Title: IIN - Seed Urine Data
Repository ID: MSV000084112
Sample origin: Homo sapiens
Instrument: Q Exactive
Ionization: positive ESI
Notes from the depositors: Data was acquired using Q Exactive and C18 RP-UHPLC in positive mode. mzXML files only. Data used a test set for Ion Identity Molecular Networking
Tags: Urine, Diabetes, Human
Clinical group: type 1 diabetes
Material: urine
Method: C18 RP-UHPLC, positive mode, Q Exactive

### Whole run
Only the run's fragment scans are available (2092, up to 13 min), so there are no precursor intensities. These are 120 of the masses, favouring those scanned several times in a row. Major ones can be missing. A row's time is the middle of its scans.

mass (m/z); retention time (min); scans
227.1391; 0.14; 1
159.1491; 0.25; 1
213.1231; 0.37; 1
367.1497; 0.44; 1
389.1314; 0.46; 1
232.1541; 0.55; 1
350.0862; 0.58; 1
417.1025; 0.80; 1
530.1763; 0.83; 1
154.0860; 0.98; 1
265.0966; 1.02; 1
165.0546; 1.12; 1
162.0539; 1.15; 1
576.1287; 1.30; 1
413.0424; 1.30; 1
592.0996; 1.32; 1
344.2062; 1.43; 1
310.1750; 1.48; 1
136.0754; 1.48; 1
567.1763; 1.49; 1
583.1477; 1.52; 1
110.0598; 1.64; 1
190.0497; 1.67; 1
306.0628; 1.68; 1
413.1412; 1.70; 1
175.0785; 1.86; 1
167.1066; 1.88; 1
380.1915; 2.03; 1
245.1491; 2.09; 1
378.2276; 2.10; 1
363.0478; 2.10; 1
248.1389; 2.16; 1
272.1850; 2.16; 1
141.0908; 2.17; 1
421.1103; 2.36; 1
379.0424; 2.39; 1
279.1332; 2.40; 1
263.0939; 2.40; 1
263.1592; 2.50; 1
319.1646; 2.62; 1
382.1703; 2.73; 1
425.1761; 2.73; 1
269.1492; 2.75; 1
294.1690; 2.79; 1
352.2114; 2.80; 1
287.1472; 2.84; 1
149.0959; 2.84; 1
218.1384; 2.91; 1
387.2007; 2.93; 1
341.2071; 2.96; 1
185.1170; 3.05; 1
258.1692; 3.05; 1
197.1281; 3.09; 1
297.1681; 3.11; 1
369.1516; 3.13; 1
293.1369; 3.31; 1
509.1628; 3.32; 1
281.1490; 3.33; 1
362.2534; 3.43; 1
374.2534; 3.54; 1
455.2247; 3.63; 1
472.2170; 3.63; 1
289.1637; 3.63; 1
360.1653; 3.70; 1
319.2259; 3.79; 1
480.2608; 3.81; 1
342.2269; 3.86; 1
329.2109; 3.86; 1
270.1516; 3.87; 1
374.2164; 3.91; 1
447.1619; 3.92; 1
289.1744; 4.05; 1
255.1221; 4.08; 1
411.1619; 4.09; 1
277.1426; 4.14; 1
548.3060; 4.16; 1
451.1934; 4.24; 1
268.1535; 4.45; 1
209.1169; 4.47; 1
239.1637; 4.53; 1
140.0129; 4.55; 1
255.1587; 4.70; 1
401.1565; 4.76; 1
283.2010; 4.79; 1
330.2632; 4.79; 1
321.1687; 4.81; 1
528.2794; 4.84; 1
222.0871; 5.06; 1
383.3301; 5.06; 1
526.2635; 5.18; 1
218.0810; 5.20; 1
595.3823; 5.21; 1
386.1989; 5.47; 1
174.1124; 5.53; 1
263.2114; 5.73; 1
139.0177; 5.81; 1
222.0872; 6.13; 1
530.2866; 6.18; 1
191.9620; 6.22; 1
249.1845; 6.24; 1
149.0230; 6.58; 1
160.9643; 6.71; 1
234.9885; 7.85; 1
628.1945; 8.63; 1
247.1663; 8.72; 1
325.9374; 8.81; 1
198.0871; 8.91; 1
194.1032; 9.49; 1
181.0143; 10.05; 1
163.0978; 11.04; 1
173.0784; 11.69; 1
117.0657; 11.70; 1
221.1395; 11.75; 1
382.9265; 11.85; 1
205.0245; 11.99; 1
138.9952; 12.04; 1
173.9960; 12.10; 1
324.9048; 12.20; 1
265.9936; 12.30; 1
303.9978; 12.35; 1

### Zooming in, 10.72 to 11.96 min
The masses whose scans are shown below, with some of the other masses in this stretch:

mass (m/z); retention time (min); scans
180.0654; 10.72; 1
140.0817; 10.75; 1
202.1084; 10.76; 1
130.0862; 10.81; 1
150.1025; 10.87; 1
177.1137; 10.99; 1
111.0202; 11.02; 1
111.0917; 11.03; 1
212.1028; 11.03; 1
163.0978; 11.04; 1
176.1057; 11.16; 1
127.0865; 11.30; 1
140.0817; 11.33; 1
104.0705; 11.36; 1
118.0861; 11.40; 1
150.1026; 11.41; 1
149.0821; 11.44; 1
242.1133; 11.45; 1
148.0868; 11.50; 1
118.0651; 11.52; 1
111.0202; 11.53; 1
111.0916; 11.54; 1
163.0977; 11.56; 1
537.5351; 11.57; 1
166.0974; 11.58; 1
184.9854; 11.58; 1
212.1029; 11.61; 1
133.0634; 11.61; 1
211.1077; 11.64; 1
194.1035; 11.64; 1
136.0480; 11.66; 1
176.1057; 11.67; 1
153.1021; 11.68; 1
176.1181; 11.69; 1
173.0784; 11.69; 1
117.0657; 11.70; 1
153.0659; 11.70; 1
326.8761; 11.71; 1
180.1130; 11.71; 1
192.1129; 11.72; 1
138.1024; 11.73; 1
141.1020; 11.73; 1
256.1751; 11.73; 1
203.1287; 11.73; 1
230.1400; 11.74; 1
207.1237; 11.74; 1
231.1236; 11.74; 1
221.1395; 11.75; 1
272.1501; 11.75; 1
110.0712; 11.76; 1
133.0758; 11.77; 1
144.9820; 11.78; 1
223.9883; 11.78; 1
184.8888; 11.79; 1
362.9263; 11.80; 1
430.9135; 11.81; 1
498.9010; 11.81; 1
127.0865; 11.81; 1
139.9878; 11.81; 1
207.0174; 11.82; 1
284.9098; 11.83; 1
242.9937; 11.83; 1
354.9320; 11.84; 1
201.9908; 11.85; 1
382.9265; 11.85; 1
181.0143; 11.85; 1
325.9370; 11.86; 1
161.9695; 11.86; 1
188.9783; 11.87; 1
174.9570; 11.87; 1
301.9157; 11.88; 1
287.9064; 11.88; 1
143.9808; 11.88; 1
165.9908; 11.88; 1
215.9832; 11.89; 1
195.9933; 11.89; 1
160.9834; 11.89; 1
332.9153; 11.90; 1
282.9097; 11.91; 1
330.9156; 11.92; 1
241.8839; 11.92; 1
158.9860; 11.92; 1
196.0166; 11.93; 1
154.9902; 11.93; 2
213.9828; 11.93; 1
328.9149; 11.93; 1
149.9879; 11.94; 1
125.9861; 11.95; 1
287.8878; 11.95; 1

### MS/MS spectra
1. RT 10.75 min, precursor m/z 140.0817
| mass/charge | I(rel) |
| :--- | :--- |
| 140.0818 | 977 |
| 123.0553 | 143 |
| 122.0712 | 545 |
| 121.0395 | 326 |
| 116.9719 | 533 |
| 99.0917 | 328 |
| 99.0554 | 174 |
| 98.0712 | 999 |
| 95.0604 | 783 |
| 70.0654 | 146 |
C6H10N3O+; most likely C6H9N3O as [M+H]+. No structure assigned. Estimated probability 0.96.
Peak formulas, by exact mass: 140.0818 C6H10N3O+ precursor | 123.0553 C6H7N2O+ (loss of NH3) | 122.0712 C6H8N3+ (loss of H2O) | 99.0554 C4H7N2O+ (loss of C2H3N) | 98.0712 C4H8N3+ (loss of C2H2O) | 95.0604 C5H7N2+ (loss of CH3NO) | 70.0654 C4H8N+ (loss of C2H2N2O)

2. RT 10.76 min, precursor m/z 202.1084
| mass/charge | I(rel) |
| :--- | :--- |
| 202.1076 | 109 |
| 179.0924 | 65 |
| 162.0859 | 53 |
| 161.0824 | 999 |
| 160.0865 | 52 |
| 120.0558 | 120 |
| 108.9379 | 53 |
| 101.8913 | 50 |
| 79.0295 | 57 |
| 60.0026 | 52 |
The ion is C10H12N5+. Estimated probability 0.99.
Peak formulas, by exact mass: 202.1076 C10H12N5+ precursor | 161.0824 C8H9N4+ (loss of C2H3N) | 160.0865 C9H10N3+ (loss of CH2N2) | 120.0558 C6H6N3+ (loss of C4H6N2) | 79.0295 C4H3N2+

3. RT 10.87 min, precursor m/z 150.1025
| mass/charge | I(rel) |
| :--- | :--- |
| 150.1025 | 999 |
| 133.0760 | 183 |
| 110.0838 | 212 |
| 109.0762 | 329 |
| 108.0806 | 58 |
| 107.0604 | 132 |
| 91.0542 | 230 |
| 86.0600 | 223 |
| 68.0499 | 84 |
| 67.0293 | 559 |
The ion is C8H12N3+. Estimated probability 1.00.
Peak formulas, by exact mass: 150.1025 C8H12N3+ precursor | 133.0760 C8H9N2+ (loss of NH3) | 109.0762 C6H9N2+ (loss of C2H3N) | 108.0806 C7H10N+ (loss of CH2N2) | 107.0604 C6H7N2+ (loss of C2H5N) | 91.0542 C7H7+ (loss of CH5N3) | 68.0499 C4H6N+ (loss of C4H6N2) | 67.0293 C3H3N2+ (loss of C5H9N)

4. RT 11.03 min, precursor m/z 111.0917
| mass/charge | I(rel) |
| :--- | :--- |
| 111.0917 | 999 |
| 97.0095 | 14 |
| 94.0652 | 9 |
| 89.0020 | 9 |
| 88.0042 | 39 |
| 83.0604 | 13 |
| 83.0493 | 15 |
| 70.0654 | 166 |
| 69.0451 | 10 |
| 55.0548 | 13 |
The ion is C6H11N2+. Estimated probability 1.00.
Peak formulas, by exact mass: 111.0917 C6H11N2+ precursor | 94.0652 C6H8N+ (loss of NH3) | 83.0604 C4H7N2+ (loss of C2H4) | 70.0654 C4H8N+ (loss of C2H3N) | 69.0451 C3H5N2+ (loss of C3H6) | 55.0548 C4H7+ (loss of C2H4N2)

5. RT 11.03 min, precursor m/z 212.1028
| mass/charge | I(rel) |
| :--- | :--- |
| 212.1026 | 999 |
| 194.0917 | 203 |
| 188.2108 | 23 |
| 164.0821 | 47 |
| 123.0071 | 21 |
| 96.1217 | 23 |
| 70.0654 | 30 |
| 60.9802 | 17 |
C9H14N3O3+; most likely C9H13N3O3 as [M+H]+. No structure assigned. Estimated probability 0.83.
Peak formulas, by exact mass: 212.1026 C9H14N3O3+ precursor | 194.0917 C9H12N3O2+ (loss of H2O) | 164.0821 C8H10N3O+ (loss of CH4O2) | 70.0654 C4H8N+

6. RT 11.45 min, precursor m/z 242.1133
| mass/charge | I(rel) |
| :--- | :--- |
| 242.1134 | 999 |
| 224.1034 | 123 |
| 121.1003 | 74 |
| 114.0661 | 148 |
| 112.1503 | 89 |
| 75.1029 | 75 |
C10H16N3O4+; most likely C10H15N3O4 as [M+H]+. No structure assigned. Estimated probability 0.83.
Peak formulas, by exact mass: 242.1134 C10H16N3O4+ precursor | 224.1034 C10H14N3O3+ (loss of H2O) | 121.1003 C9H13+ | 114.0661 C4H8N3O+

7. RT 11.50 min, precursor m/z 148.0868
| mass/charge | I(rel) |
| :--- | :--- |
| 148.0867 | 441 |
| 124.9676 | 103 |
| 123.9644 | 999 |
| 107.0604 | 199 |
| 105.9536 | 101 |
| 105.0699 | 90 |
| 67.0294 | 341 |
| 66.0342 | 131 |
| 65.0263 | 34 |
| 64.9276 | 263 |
Best ion formula, uncertain: C8H10N3+. Much of the strong signal is not assigned to this ion.

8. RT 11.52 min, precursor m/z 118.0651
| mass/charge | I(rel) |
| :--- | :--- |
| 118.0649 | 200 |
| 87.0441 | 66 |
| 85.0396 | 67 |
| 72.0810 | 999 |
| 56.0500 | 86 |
The ion is C8H8N+. A better scan would help confirm this. Much of the strong signal is not assigned to this ion.

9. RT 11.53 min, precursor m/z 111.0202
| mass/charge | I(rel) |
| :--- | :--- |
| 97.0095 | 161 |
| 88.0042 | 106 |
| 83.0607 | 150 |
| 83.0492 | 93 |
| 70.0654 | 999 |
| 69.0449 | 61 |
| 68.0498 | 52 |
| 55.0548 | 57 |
No confident formula. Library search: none.

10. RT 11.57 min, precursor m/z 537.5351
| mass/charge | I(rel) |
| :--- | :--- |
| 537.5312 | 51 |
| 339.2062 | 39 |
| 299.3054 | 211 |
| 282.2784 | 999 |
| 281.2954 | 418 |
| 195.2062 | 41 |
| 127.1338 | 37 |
Likely N-[2-(hexadecanoylamino)ethyl]hexadecanamide, CCCCCCCCCCCCCCCC(=O)NCCNC(=O)CCCCCCCCCCCCCCC or a close isomer (C34H68N2O2, [M+H]+). Estimated probability 0.72.
Peak formulas, by exact mass: 537.5312 C34H69N2O2+ precursor | 299.3054 C18H39N2O+ | 282.2784 C18H36NO+ | 281.2954 C18H37N2+

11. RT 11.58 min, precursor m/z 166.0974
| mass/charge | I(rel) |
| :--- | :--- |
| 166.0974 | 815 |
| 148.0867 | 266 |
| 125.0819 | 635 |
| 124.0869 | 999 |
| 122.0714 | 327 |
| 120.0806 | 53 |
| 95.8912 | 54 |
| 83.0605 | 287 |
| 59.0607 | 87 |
C8H12N3O+; most likely C8H11N3O as [M+H]+. No structure assigned. Estimated probability 0.87.
Chance of each structure for C8H11N3O [M+H]+: N-(2,5-dimethylpyrimidin-4-yl)acetamide, CC(=O)Nc1nc(C)ncc1C (in silico) (0.09) | CC(=O)Nc1cnc(C)nc1C (in silico) (0.04) | CC(=O)Nc1nc(C)cnc1C (in silico) (0.04) | something else (0.83)
Peak formulas, by exact mass: 166.0974 C8H12N3O+ precursor | 148.0867 C8H10N3+ (loss of H2O) | 124.0869 C6H10N3+ (loss of C2H2O) | 122.0714 C6H8N3+ (loss of C2H4O) | 83.0605 C4H7N2+ (loss of C4H5NO) | 59.0607 C2H7N2+

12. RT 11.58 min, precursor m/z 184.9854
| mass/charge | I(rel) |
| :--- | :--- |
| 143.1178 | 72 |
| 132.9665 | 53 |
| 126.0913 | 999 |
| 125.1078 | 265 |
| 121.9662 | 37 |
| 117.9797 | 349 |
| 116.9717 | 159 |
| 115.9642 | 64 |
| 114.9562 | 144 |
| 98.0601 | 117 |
Likely inorganic or metal-containing ion. Estimated probability 0.80.

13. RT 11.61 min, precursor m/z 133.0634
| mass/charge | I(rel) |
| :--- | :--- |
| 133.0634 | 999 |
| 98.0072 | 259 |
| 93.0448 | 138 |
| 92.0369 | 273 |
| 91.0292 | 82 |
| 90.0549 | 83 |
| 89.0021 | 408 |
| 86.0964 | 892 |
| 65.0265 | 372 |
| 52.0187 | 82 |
By mass alone: 93.0448 C5H5N2+, 91.0292 C5H3N2+, 86.0964 C5H12N+. No confident formula. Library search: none.

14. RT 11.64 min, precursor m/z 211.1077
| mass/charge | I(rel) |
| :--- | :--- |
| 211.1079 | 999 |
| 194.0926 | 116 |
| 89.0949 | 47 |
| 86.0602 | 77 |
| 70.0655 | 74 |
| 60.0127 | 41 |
The ion is C10H15N2O3+. A better scan would help confirm this.

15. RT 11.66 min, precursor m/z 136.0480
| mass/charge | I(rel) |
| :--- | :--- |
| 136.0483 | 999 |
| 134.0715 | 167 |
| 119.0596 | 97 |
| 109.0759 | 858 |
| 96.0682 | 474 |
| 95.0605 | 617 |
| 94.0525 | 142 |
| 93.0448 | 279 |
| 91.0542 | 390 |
No confident formula. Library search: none.

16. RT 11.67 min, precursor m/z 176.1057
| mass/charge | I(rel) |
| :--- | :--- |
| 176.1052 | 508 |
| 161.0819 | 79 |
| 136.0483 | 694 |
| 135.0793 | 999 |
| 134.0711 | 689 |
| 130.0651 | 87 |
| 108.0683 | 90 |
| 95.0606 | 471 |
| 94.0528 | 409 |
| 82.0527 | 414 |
By mass alone: 161.0819 C8H9N4+, 134.0711 C7H8N3+, 130.0651 C9H8N+. No confident formula. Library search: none.

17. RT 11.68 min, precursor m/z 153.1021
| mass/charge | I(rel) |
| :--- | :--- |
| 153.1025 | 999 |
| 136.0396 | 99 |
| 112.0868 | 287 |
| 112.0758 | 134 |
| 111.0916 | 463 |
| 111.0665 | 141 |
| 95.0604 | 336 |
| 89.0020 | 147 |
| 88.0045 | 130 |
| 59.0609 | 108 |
C8H13N2O+; most likely C8H12N2O as [M+H]+. No structure assigned. A better scan would help confirm this. Estimated probability 0.77.
Peak formulas, by exact mass: 153.1025 C8H13N2O+ precursor | 112.0758 C6H10NO+ (loss of C2H3N) | 111.0916 C6H11N2+ (loss of C2H2O) | 95.0604 C5H7N2+ (loss of C3H6O) | 59.0609 C2H7N2+ (loss of C6H6O)

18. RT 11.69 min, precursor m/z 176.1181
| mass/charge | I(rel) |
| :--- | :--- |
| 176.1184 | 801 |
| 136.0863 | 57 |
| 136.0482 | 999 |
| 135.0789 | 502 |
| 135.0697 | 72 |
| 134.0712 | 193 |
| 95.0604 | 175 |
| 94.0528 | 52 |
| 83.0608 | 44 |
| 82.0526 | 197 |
Best ion formula, uncertain: C10H14N3+. Estimated probability 0.83.
Peak formulas, by exact mass: 176.1184 C10H14N3+ precursor | 136.0863 C7H10N3+ (loss of C3H4) | 135.0789 C7H9N3+• | 134.0712 C7H8N3+ (loss of C3H6) | 95.0604 C5H7N2+ (loss of C5H7N) | 83.0608 C4H7N2+ (loss of C6H7N)

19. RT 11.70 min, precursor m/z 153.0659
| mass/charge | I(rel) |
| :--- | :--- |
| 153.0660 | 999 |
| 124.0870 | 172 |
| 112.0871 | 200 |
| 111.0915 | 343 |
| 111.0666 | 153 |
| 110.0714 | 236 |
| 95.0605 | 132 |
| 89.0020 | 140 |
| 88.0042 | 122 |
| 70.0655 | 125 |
Best ion formula, uncertain: C7H9N2O2+.

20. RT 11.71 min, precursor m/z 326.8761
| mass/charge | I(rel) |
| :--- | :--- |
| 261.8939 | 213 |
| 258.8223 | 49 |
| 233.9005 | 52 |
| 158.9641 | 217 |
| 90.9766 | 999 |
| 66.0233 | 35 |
Probably not a sample metabolite as such: salt cluster ion, C2H6O6Cl2Na4K+. Estimated probability 0.97.

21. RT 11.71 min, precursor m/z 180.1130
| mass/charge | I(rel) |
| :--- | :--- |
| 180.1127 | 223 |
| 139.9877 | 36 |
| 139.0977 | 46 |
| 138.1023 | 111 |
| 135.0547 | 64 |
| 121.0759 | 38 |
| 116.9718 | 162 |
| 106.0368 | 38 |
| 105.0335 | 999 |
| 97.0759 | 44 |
C9H14N3O+; most likely C9H13N3O as [M+H]+. No structure assigned. Estimated probability 0.84.
Peak formulas, by exact mass: 180.1127 C9H14N3O+ precursor | 138.1023 C7H12N3+ (loss of C2H2O) | 135.0547 C7H7N2O+ (loss of C2H7N) | 105.0335 C7H5O+ (loss of C2H9N3) | 97.0759 C5H9N2+ (loss of C4H5NO)

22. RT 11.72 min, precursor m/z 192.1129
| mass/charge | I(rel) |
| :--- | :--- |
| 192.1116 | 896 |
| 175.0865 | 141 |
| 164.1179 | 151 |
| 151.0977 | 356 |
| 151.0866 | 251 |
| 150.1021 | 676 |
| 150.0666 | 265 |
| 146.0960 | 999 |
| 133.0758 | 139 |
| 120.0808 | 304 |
The ion is C10H14N3O+. Estimated probability 0.93.
Peak formulas, by exact mass: 192.1116 C10H14N3O+ precursor | 175.0865 C10H11N2O+ (loss of NH3) | 164.1179 C9H14N3+ (loss of CO) | 151.0866 C8H11N2O+ (loss of C2H3N) | 150.1021 C8H12N3+ (loss of C2H2O) | 150.0666 C7H8N3O+ (loss of C3H6) | 133.0758 C8H9N2+ (loss of C2H5NO) | 120.0808 C8H10N+ (loss of C2H4N2O)

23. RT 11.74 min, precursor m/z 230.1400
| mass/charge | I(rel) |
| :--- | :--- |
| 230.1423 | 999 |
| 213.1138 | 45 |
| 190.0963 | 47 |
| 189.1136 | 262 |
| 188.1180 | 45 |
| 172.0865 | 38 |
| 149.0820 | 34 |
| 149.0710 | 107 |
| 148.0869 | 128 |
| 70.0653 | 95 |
Precursor loses NH3 to 213.1138. By mass alone: 172.0865 C10H10N3+, 149.0820 C7H9N4+, 148.0869 C8H10N3+, 70.0653 C4H8N+. No confident formula. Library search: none.

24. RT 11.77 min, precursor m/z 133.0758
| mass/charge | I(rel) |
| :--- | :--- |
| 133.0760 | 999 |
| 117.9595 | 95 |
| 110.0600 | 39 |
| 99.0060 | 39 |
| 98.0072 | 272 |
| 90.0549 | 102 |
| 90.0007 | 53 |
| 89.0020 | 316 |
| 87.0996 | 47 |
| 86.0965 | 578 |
Best ion formula, uncertain: C8H9N2+. Another ion of the same compound would help confirm this. Much of the strong signal is not assigned to this ion.

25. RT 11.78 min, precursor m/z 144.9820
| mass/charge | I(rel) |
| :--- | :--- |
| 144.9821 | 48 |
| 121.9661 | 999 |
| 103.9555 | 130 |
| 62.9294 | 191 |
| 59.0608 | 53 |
Likely inorganic or metal-containing ion. Estimated probability 0.80.

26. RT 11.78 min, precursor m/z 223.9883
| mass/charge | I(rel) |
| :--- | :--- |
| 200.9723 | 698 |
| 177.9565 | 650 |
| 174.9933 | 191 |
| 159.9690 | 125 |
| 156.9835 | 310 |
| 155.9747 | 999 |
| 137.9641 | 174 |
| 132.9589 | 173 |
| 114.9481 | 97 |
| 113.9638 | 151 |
Likely inorganic or metal-containing ion. Estimated probability 0.80.

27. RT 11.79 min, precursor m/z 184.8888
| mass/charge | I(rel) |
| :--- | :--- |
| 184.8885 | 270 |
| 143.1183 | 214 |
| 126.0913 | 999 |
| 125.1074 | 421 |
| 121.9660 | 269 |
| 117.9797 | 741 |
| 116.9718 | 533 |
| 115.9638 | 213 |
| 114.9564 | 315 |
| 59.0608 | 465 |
No confident formula. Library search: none.

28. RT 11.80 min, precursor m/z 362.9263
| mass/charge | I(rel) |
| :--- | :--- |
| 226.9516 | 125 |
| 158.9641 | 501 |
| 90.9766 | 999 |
Likely salt cluster ion. Estimated probability 0.94.

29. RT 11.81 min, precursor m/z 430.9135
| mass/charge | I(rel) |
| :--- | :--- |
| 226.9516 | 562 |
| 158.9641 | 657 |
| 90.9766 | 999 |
Likely salt cluster ion. Estimated probability 0.84.

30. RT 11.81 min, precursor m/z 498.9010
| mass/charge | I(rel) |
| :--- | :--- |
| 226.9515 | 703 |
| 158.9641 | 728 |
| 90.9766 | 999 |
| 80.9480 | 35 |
Likely salt cluster ion. Estimated probability 0.96.

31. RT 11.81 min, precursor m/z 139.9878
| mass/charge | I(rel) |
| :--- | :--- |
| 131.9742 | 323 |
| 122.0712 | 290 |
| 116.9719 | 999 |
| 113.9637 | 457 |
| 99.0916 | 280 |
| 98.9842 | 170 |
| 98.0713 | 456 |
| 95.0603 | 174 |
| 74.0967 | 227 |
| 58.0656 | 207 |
Likely inorganic or metal-containing ion. A better scan would help confirm this. Estimated probability 0.78.

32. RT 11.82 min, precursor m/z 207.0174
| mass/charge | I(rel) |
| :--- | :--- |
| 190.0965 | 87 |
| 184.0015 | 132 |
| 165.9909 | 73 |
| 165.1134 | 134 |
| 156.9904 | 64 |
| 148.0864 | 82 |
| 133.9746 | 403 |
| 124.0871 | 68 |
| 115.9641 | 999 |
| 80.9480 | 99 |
No confident formula. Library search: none.

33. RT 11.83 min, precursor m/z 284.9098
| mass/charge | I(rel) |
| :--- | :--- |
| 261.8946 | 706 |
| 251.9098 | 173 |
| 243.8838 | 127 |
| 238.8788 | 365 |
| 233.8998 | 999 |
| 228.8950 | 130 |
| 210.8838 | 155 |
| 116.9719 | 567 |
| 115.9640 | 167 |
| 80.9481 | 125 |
Likely inorganic or metal-containing ion. Estimated probability 0.80.

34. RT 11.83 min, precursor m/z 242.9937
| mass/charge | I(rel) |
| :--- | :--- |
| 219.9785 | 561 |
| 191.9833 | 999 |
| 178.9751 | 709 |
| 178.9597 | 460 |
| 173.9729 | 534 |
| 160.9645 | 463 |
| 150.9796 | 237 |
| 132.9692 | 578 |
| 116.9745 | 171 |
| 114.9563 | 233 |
Likely inorganic or metal-containing ion. Estimated probability 0.80.

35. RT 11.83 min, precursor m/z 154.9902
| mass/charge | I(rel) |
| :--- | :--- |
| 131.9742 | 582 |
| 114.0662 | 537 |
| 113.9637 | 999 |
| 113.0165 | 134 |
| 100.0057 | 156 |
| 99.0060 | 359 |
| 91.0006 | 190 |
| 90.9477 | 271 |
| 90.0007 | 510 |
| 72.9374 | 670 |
Probably not a sample metabolite as such: iron adduct ion, FeC4H7N2O+. A better scan would help confirm this. Estimated probability 0.91.

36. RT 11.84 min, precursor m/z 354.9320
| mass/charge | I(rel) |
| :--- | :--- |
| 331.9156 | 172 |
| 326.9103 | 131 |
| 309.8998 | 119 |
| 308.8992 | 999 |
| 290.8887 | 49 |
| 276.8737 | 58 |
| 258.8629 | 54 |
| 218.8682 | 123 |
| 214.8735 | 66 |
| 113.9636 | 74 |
Likely inorganic or metal-containing ion. Estimated probability 0.80.

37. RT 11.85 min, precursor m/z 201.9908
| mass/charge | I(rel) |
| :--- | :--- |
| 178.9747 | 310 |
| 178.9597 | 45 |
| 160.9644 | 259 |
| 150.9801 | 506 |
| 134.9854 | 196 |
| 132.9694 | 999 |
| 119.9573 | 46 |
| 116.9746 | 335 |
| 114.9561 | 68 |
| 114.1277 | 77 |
Likely inorganic or metal-containing ion. Estimated probability 0.80.

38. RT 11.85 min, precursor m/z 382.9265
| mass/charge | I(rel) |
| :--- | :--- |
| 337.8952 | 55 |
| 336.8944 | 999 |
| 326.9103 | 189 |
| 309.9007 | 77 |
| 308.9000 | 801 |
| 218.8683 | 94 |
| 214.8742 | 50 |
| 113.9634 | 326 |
Likely inorganic or metal-containing ion. Estimated probability 0.80.

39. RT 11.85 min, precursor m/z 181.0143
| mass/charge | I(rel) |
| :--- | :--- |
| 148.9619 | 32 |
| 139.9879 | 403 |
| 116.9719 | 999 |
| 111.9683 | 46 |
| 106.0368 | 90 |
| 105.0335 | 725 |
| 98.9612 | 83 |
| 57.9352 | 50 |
Likely inorganic or metal-containing ion. Estimated probability 0.80.

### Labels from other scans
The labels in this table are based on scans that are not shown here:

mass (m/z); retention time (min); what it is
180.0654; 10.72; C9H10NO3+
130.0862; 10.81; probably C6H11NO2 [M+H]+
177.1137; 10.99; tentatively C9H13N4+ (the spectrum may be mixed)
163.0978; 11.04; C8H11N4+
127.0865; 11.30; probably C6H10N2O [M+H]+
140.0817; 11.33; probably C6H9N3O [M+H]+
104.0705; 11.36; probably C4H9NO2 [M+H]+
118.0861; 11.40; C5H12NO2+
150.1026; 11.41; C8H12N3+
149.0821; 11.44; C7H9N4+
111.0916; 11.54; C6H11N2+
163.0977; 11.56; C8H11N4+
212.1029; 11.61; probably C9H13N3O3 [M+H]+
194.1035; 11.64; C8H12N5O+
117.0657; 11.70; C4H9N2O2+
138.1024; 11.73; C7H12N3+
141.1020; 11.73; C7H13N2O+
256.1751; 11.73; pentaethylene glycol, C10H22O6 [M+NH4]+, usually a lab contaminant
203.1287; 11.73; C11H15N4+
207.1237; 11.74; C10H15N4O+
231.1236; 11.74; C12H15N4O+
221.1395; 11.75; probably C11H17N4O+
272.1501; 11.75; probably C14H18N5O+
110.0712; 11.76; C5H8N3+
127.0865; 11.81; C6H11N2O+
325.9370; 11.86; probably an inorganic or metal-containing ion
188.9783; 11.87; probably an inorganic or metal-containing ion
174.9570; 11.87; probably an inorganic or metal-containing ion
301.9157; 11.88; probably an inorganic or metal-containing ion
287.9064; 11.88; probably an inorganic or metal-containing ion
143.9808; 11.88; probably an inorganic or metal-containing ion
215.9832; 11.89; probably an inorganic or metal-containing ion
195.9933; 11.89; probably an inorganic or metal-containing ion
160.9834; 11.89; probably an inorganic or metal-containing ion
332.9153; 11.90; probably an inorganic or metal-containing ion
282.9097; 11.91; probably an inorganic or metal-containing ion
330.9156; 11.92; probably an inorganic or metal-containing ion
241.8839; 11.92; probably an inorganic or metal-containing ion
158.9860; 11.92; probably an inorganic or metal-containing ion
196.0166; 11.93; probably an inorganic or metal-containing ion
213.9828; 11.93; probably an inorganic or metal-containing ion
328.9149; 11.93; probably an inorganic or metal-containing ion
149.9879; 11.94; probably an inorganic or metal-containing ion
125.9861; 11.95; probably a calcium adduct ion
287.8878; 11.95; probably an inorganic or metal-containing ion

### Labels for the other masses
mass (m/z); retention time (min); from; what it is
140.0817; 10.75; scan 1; probably C6H9N3O [M+H]+
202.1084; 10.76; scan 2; C10H12N5+
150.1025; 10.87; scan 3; C8H12N3+
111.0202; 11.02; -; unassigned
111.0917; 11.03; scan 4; C6H11N2+
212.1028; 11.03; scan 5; probably C9H13N3O3 [M+H]+
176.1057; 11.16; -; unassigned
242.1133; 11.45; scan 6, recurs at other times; probably C10H15N3O4 [M+H]+ (perhaps background, or a peak's tail)
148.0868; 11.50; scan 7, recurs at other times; tentatively C8H10N3+ (the spectrum may be mixed) (perhaps background, or a peak's tail)
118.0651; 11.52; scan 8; probably C8H8N+ (the spectrum may be mixed)
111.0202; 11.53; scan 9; unassigned
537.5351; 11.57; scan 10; likely N-[2-(hexadecanoylamino)ethyl]hexadecanamide or an isomer, C34H68N2O2 [M+H]+, usually a lab contaminant
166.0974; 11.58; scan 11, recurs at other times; probably C8H11N3O [M+H]+ (perhaps background, or a peak's tail)
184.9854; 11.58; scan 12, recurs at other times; probably an inorganic or metal-containing ion (perhaps background, or a peak's tail)
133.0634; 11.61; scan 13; unassigned
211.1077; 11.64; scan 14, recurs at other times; probably C10H15N2O3+ (perhaps background, or a peak's tail)
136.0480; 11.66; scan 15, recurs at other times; unassigned (perhaps background, or a peak's tail)
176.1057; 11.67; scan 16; unassigned
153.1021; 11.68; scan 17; probably C8H12N2O [M+H]+
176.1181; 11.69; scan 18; tentatively C10H14N3+
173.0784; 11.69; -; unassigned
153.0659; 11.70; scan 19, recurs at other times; tentatively C7H9N2O2+ (perhaps background, or a peak's tail)
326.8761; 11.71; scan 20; probably a salt cluster ion
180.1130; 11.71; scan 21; probably C9H13N3O [M+H]+
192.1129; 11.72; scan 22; C10H14N3O+
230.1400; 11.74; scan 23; unassigned
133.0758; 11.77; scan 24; tentatively C8H9N2+ (the spectrum may be mixed)
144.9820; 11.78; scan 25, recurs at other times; probably an inorganic or metal-containing ion (perhaps background, or a peak's tail)
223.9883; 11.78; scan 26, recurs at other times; probably an inorganic or metal-containing ion (perhaps background, or a peak's tail)
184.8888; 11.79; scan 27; unassigned
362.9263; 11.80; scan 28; probably a salt cluster ion
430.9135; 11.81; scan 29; probably a salt cluster ion
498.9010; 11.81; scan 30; probably a salt cluster ion
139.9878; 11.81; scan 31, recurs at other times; probably an inorganic or metal-containing ion (perhaps background, or a peak's tail)
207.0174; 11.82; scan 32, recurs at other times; unassigned (perhaps background, or a peak's tail)
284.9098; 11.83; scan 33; probably an inorganic or metal-containing ion
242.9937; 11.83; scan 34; probably an inorganic or metal-containing ion
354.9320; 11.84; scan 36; probably an inorganic or metal-containing ion
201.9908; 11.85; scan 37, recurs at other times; probably an inorganic or metal-containing ion (perhaps background, or a peak's tail)
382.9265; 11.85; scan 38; probably an inorganic or metal-containing ion
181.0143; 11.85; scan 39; probably an inorganic or metal-containing ion
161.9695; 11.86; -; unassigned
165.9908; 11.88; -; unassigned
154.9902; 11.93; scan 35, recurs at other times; probably an iron adduct ion (perhaps background, or a peak's tail)